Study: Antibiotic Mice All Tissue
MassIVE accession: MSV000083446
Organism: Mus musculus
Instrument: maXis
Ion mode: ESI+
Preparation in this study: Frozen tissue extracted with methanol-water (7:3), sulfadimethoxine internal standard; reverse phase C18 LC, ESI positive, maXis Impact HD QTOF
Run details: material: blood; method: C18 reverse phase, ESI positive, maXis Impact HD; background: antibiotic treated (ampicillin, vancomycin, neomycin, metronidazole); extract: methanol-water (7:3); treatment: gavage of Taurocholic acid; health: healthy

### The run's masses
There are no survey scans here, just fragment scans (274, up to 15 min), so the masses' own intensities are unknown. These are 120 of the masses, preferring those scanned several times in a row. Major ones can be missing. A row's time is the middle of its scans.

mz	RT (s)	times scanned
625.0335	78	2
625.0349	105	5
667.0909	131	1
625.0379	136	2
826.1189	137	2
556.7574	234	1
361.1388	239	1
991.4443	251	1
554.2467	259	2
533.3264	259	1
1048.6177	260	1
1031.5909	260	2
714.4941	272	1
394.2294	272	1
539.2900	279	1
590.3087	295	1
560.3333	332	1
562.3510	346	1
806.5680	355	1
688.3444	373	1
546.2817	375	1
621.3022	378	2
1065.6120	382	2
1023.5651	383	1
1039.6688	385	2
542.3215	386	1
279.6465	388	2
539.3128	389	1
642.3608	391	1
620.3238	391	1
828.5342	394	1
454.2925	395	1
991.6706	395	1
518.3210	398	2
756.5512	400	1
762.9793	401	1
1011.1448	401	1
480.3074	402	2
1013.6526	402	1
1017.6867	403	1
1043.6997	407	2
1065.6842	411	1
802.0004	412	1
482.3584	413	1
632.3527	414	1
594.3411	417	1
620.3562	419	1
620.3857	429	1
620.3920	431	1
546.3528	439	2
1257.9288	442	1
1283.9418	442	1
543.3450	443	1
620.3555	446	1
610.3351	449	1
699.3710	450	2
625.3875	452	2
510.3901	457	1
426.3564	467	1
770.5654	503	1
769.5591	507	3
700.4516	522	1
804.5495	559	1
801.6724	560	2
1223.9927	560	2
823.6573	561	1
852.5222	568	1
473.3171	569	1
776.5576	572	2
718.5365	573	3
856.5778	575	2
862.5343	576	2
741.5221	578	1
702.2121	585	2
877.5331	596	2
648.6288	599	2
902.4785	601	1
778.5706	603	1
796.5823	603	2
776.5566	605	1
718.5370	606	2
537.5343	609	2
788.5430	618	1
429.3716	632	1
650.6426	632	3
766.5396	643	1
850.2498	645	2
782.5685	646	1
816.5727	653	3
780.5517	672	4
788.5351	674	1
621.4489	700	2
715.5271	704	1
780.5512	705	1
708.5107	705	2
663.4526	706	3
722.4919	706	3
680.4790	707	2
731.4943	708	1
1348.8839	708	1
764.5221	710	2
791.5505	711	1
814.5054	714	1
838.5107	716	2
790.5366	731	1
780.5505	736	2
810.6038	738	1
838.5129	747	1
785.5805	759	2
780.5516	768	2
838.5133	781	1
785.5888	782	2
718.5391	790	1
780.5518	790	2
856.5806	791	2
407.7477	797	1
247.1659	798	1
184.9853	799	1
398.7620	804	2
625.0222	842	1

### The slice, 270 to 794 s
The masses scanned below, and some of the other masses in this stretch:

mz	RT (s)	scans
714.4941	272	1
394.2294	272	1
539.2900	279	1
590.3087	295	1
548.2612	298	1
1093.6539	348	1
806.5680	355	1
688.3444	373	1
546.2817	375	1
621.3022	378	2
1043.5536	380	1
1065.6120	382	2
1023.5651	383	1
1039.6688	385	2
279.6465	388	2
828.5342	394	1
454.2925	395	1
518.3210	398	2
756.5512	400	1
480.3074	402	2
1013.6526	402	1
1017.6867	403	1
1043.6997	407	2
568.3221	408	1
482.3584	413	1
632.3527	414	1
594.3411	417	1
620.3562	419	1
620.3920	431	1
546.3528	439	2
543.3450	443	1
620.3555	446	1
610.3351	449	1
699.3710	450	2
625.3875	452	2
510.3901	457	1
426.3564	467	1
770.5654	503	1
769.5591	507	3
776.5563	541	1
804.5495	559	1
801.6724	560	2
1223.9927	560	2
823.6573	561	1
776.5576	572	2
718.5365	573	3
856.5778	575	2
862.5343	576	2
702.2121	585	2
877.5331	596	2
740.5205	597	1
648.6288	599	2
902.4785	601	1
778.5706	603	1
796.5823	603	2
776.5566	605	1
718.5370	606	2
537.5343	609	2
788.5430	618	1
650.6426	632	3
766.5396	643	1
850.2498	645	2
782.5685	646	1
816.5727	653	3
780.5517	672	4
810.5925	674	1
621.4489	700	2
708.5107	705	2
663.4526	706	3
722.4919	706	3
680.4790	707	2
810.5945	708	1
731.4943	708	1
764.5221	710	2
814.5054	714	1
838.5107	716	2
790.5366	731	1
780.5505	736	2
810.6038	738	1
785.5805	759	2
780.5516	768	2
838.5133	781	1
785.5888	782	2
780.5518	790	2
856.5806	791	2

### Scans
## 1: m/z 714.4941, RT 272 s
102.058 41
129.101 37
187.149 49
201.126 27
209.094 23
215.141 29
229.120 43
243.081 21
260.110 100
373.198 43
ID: No confident match or formula.

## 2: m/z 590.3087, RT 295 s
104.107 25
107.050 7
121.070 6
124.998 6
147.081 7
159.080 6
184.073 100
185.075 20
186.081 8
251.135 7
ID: Ion formula probably C28H49NO10P+.
Peak assignments: 104.107 C5H14NO+; 107.050 C7H7O+; 124.998 C2H6O4P+; 147.081 C10H11O+; 159.080 C11H11O+
Ranked candidates for C28H50NO11P [M+H-H2O]+: 2-(prostaglandin G2)-glycero-3-phosphocholine, CCCCCC(C=CC1C2CC(OO2)C1CC=CCCCC(=O)OC(CO)COP(=O)([O-])OCC[N+](C)(C)C)OO, p=21%; CCCCCC(O)C=CC1C(O)CC(O)C1CC=CCC(=O)OCC(COP(=O)([O-])OCC[N+](C)(C)C)OC(C)=O, p=5%; CCCCCC(O)C=CC1C(O)CC(O)C1CC=CCC(=O)OC(COC(C)=O)COP(=O)([O-])OCC[N+](C)(C)C, p=3%; something else, p=71%

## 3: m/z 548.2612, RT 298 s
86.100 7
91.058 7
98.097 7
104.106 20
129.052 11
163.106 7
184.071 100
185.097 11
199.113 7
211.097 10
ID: Fragments with one fitting formula: 104.106 C5H14NO+, 98.097 C6H12N+. Often a marker: 104.106 (choline); isomers are possible.

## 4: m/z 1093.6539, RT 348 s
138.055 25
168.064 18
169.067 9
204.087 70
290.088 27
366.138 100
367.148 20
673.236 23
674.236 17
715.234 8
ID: Ion C50H93N8O18+, likely [2M+H]+ of C25H46N4O9; structure open. Another ion of the same compound would help confirm this.
Peak assignments: 138.055 C7H8NO2+; 168.064 C8H10NO3+; 673.236 C24H41N4O18+; 674.236 C23H40N5O18+; 715.234 C23H39N8O18+

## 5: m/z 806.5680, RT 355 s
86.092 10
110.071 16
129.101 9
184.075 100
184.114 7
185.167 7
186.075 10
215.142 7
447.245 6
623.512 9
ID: PC 38:6, C46H80NO8P, [M+H]+; phosphatidylcholine by its class-specific fragments.
Peak assignments: 186.075 C8H12NO4+; 215.142 C15H19O+; 623.512 C38H72O4P+

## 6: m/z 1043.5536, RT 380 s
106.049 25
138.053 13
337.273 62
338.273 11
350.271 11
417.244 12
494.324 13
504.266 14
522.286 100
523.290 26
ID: Ion formula probably C48H89N2O18P2+. Class: Glycerophospholipids. Another ion of the same compound would help confirm this.
Peak assignments: 106.049 C3H8NO3+

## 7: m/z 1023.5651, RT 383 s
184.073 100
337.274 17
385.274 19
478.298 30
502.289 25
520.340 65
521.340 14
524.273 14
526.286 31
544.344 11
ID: Ion formula probably C47H90N2NaO16P2+. Another ion of the same compound would help confirm this.

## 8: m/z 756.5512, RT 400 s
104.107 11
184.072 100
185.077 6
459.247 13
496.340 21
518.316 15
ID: Ion C42H79NO8P+, likely [M+H]+ of C42H78NO8P; structure open. Class: Glycerophospholipids.
Peak assignments: 104.107 C5H14NO+; 459.247 C23H40O7P+; 496.340 C24H51NO7P+

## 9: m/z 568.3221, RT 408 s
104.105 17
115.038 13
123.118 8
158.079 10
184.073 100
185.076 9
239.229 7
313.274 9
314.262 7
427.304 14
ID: Ion formula probably C26H51NO10P+. Class: Glycerophospholipids.
Peak assignments: 115.038 C5H7O3+; 123.118 C9H15+; 313.274 C19H37O3+; 427.304 C24H43O6+

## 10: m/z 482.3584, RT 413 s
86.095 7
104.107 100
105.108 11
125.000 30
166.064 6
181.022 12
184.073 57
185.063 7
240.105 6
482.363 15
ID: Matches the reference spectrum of LPC O-16:0: C24H52NO6P, ion [M+H]+. Branching and the place of the chain on the backbone are not determined. Belongs to ether lysophosphatidylcholine.
Peak assignments: 104.107 C5H14NO+; 125.000 C2H6O4P+; 482.363 C24H53NO6P+ precursor

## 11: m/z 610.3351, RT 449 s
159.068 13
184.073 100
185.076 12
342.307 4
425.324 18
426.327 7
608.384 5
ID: A weak lead: PS 22:1;O, C28H52NO11P, [M+H]+.
Peak assignments: 159.068 C10H9NO+•; 425.324 C25H45O5+

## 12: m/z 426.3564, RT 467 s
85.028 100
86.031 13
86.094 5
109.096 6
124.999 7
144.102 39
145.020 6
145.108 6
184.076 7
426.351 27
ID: Composition C25H48NO4+; not identified further. Class: Fatty Acyls.
Peak assignments: 85.028 C4H5O2+; 144.102 C7H14NO2+

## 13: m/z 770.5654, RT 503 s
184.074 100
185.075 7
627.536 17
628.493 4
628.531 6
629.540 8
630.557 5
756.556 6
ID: Ion formula probably C43H81NO8P+. Class: Glycerophospholipids.
Peak assignments: 627.536 C41H71O4+; 628.493 C32H71NO8P+; 628.531 C40H70NO4+; 630.557 C37H77NO4P+; 756.556 C42H79NO8P+ loss of CH2

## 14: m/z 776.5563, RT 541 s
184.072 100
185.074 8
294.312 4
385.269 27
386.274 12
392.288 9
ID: Composition C45H79NO7P+; not identified further. Class: Glycerophospholipids.
Peak assignments: 385.269 C18H42O6P+

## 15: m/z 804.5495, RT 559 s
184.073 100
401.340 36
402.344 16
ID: [M+H]+ of PC 38:7, C46H78NO8P (rule-based lipid annotation).
Peak assignments: 401.340 C27H45O2+

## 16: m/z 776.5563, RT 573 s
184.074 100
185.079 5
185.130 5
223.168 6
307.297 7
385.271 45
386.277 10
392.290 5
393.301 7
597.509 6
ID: Composition C45H79NO7P+; not identified further. Class: Glycerophospholipids.
Peak assignments: 223.168 C14H23O2+; 307.297 C21H39O+; 392.290 C20H43NO4P+; 393.301 C24H41O4+

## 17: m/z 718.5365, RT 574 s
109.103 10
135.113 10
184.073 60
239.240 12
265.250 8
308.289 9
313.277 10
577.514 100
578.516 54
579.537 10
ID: Composition C39H77NO8P+; not identified further. Class: Glycerophospholipids.
Peak assignments: 313.277 C22H35N+•; 577.514 C37H69O4+; 578.516 C36H68NO4+; 579.537 C37H71O4+

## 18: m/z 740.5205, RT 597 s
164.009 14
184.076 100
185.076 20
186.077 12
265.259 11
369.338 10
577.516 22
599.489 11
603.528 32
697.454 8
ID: Ion formula probably C41H75NO8P+.
Peak assignments: 164.009 C4H7NO4P+; 577.516 C37H69O4+

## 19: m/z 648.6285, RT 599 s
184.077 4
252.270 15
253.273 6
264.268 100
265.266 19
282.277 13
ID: ceramide; Cer 18:1;O2/24:1; C42H81NO3; [M+H]+. Double-bond positions are not determined.
Peak assignments: 252.270 C17H34N+; 264.268 C18H34N+; 282.277 C18H36NO+

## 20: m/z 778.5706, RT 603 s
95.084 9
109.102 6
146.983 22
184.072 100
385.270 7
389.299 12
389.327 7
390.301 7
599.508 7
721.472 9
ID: Ion formula probably C45H81NO7P+. Class: Glycerophospholipids.
Peak assignments: 95.084 C7H11+; 109.102 C8H13+; 146.983 C4H4O4P+; 390.301 C24H40NO3+

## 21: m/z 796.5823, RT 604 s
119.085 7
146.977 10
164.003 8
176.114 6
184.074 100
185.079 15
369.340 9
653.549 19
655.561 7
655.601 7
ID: Composition C45H83NO8P+; not identified further. Class: Glycerophospholipids.
Peak assignments: 119.085 C9H11+; 655.561 C43H75O4+; 655.601 C44H79O3+

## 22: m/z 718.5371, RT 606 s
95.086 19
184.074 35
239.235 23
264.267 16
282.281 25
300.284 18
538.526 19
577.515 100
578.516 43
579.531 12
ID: Composition C39H77NO8P+; not identified further. Class: Glycerophospholipids.
Peak assignments: 95.086 C7H11+; 239.235 C16H31O+; 264.267 C18H34N+; 282.281 C18H36NO+; 577.515 C37H69O4+; 579.531 C37H71O4+

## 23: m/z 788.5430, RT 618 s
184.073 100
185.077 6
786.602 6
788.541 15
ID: Likely the lipid PS 36:2 (C42H78NO10P, [M+H]+).

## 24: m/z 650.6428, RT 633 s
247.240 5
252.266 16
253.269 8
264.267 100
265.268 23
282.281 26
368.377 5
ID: Cer 18:1;O2/24:0, C42H83NO3, [M+H]+; ceramide by its class-specific fragments.
Peak assignments: 247.240 C18H31+; 252.266 C17H34N+; 264.267 C18H34N+

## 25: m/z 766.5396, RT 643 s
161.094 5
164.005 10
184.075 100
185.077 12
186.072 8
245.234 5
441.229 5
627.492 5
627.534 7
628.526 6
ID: The ion is best explained as C43H77NO8P+.
Peak assignments: 627.534 C41H71O4+; 628.526 C40H70NO4+

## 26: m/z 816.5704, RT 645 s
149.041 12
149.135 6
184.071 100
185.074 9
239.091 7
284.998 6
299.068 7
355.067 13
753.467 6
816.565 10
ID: Ion formula probably C44H83NO10P+. Class: Glycerophospholipids. A better scan would help confirm this.
Peak assignments: 239.091 C12H15O5+; 284.998 C7H10O10P+; 816.565 C44H83NO10P+ precursor

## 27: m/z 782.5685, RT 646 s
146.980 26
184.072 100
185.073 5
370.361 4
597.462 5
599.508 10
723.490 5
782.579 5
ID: Composition C42H82NNaO8P+; not identified further. Class: Glycerophospholipids.
Peak assignments: 599.508 C34H73NaO4P+; 723.490 C39H73NaO8P+ loss of C3H9N

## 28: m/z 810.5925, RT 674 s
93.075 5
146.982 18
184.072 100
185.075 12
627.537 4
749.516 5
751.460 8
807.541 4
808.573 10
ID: Ion formula probably C46H85NO8P+. A better scan would help confirm this.

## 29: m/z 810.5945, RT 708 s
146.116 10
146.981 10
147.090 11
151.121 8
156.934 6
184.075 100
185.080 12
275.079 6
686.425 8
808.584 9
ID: Ion C46H85NO8P+, likely [M+H]+ of C46H84NO8P; structure open. Class: Glycerophospholipids.
Peak assignments: 146.116 C7H16NO2+

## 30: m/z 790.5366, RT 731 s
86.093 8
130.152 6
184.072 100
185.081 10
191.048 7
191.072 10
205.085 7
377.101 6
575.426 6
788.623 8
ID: Composition C45H77NO8P+; not identified further. Class: Glycerophospholipids.
Peak assignments: 185.081 C9H13O4+; 205.085 C12H13O3+

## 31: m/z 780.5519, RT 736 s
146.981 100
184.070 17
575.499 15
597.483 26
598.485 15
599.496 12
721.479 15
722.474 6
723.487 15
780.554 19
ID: Ion formula probably C44H79NO8P+.

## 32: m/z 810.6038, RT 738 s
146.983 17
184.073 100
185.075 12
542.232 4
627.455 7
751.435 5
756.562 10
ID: [M+H]+ of PC 38:4, C46H84NO8P.
Peak assignments: 146.983 C4H4O4P+; 756.562 C46H79NO5P+ loss of 3 H2O

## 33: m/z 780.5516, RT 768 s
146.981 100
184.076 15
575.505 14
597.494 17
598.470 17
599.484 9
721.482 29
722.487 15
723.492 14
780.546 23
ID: Ion C42H80NNaO8P+, likely [M+Na]+ of C42H80NO8P; structure open. Class: Glycerophospholipids.
Peak assignments: 146.981 C2H5NaO4P+; 597.494 C34H71NaO4P+; 722.487 C39H72NaO8P+•; 723.492 C39H73NaO8P+ loss of C3H7N; 780.546 C42H80NNaO8P+ precursor

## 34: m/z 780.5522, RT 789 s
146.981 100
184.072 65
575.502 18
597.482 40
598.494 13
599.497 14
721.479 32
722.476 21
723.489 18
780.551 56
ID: Ion C42H80NNaO8P+, likely [M+Na]+ of C42H80NO8P; structure open. Class: Glycerophospholipids.
Peak assignments: 146.981 C2H5NaO4P+; 721.479 C39H71NaO8P+ loss of C3H9N; 722.476 C38H70NNaO8P+ loss of C4H10; 723.489 C39H73NaO8P+ loss of C3H7N; 780.551 C42H80NNaO8P+ precursor

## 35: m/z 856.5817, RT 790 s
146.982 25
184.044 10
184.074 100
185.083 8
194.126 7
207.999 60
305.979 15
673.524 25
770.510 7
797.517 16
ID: Ion formula probably C50H83NO8P+. Class: Glycerophospholipids.
Peak assignments: 207.999 C5H7NO6P+; 770.510 C45H73NO7P+ loss of C5H10O

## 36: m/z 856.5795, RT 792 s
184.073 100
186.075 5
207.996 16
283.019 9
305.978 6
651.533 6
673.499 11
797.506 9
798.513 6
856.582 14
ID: Ion formula probably C50H83NO8P+. Class: Glycerophospholipids.
Peak assignments: 797.506 C47H74O8P+ loss of C3H9N; 856.582 C50H83NO8P+ precursor

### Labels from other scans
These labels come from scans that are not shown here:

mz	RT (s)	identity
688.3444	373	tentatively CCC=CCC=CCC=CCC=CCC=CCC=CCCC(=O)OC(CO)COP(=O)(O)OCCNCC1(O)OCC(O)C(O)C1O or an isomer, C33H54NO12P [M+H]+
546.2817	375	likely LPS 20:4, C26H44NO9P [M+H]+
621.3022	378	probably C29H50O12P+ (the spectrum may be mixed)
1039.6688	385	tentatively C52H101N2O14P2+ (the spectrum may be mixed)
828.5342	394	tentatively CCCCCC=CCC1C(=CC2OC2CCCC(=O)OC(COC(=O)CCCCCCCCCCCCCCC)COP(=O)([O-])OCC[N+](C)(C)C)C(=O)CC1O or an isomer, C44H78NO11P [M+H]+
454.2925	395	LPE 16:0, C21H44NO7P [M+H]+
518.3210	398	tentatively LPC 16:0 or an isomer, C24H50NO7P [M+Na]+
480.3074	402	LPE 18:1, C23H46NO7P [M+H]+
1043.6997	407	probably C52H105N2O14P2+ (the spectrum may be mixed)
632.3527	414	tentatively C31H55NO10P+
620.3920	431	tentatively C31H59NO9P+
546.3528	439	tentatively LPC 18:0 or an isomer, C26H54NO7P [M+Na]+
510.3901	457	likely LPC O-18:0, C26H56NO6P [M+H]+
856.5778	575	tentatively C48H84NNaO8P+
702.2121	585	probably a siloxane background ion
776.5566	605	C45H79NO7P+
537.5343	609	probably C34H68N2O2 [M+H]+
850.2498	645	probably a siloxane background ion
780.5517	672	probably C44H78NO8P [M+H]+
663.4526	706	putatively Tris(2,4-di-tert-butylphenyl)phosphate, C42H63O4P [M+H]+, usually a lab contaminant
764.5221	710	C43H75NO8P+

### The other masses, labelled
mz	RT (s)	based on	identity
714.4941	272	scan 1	unassigned
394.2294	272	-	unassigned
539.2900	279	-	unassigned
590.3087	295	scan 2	tentatively C28H49NO10P+
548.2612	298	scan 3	unassigned
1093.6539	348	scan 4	probably C25H46N4O9 [2M+H]+
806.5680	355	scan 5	PC 38:6, C46H80NO8P [M+H]+
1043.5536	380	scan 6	tentatively C48H89N2O18P2+
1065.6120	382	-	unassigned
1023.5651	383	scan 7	tentatively C47H90N2NaO16P2+
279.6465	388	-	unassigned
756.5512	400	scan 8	probably C42H78NO8P [M+H]+
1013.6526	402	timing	probably [2M+Na]+ of the molecule that gives 518.3210 (tentatively LPC 16:0 or an isomer)
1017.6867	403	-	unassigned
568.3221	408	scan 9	tentatively C26H51NO10P+
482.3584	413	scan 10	putatively LPC O-16:0, C24H52NO6P [M+H]+
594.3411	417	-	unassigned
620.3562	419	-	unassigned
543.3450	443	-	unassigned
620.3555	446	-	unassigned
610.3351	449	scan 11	tentatively PS 22:1;O, C28H52NO11P [M+H]+
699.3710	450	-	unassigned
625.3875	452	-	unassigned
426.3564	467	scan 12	C25H48NO4+
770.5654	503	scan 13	tentatively C43H81NO8P+
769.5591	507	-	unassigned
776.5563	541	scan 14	C45H79NO7P+
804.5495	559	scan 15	PC 38:7, C46H78NO8P [M+H]+
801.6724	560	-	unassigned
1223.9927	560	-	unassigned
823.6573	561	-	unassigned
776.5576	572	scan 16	C45H79NO7P+
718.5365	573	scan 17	C39H77NO8P+
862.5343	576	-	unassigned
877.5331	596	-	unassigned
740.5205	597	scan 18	tentatively C41H75NO8P+
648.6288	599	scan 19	Cer 18:1;O2/24:1, C42H81NO3 [M+H]+
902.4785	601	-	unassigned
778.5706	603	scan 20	tentatively C45H81NO7P+
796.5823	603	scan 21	C45H83NO8P+
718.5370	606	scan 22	C39H77NO8P+
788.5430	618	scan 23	likely PS 36:2, C42H78NO10P [M+H]+
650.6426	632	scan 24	Cer 18:1;O2/24:0, C42H83NO3 [M+H]+
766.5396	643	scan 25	C43H77NO8P+
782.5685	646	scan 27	C42H82NNaO8P+
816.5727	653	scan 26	tentatively C44H83NO10P+
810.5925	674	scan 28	tentatively C46H85NO8P+
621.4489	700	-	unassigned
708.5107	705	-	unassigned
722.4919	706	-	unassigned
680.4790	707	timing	probably [M+NH4]+ of the molecule that gives 663.4526 (putatively Tris(2,4-di-tert-butylphenyl)phosphate), usually a lab contaminant
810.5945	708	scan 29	probably C46H84NO8P [M+H]+
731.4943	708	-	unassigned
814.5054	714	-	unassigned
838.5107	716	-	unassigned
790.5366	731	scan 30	C45H77NO8P+
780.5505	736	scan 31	tentatively C44H79NO8P+
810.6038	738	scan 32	PC 38:4, C46H84NO8P [M+H]+
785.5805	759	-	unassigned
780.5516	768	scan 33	probably C42H80NO8P [M+Na]+
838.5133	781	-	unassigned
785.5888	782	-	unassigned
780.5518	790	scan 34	probably C42H80NO8P [M+Na]+
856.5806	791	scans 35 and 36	tentatively C50H83NO8P+

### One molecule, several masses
- At 398 s, 2 masses probably come from one molecule, tentatively LPC 16:0 or an isomer (C24H50NO7P): 518.3210 [M+Na]+ and 1013.6526 [2M+Na]+.
- At 706 s, 2 masses probably come from one molecule, putatively Tris(2,4-di-tert-butylphenyl)phosphate (C42H63O4P), usually a lab contaminant: 663.4526 [M+H]+ and 680.4790 [M+NH4]+.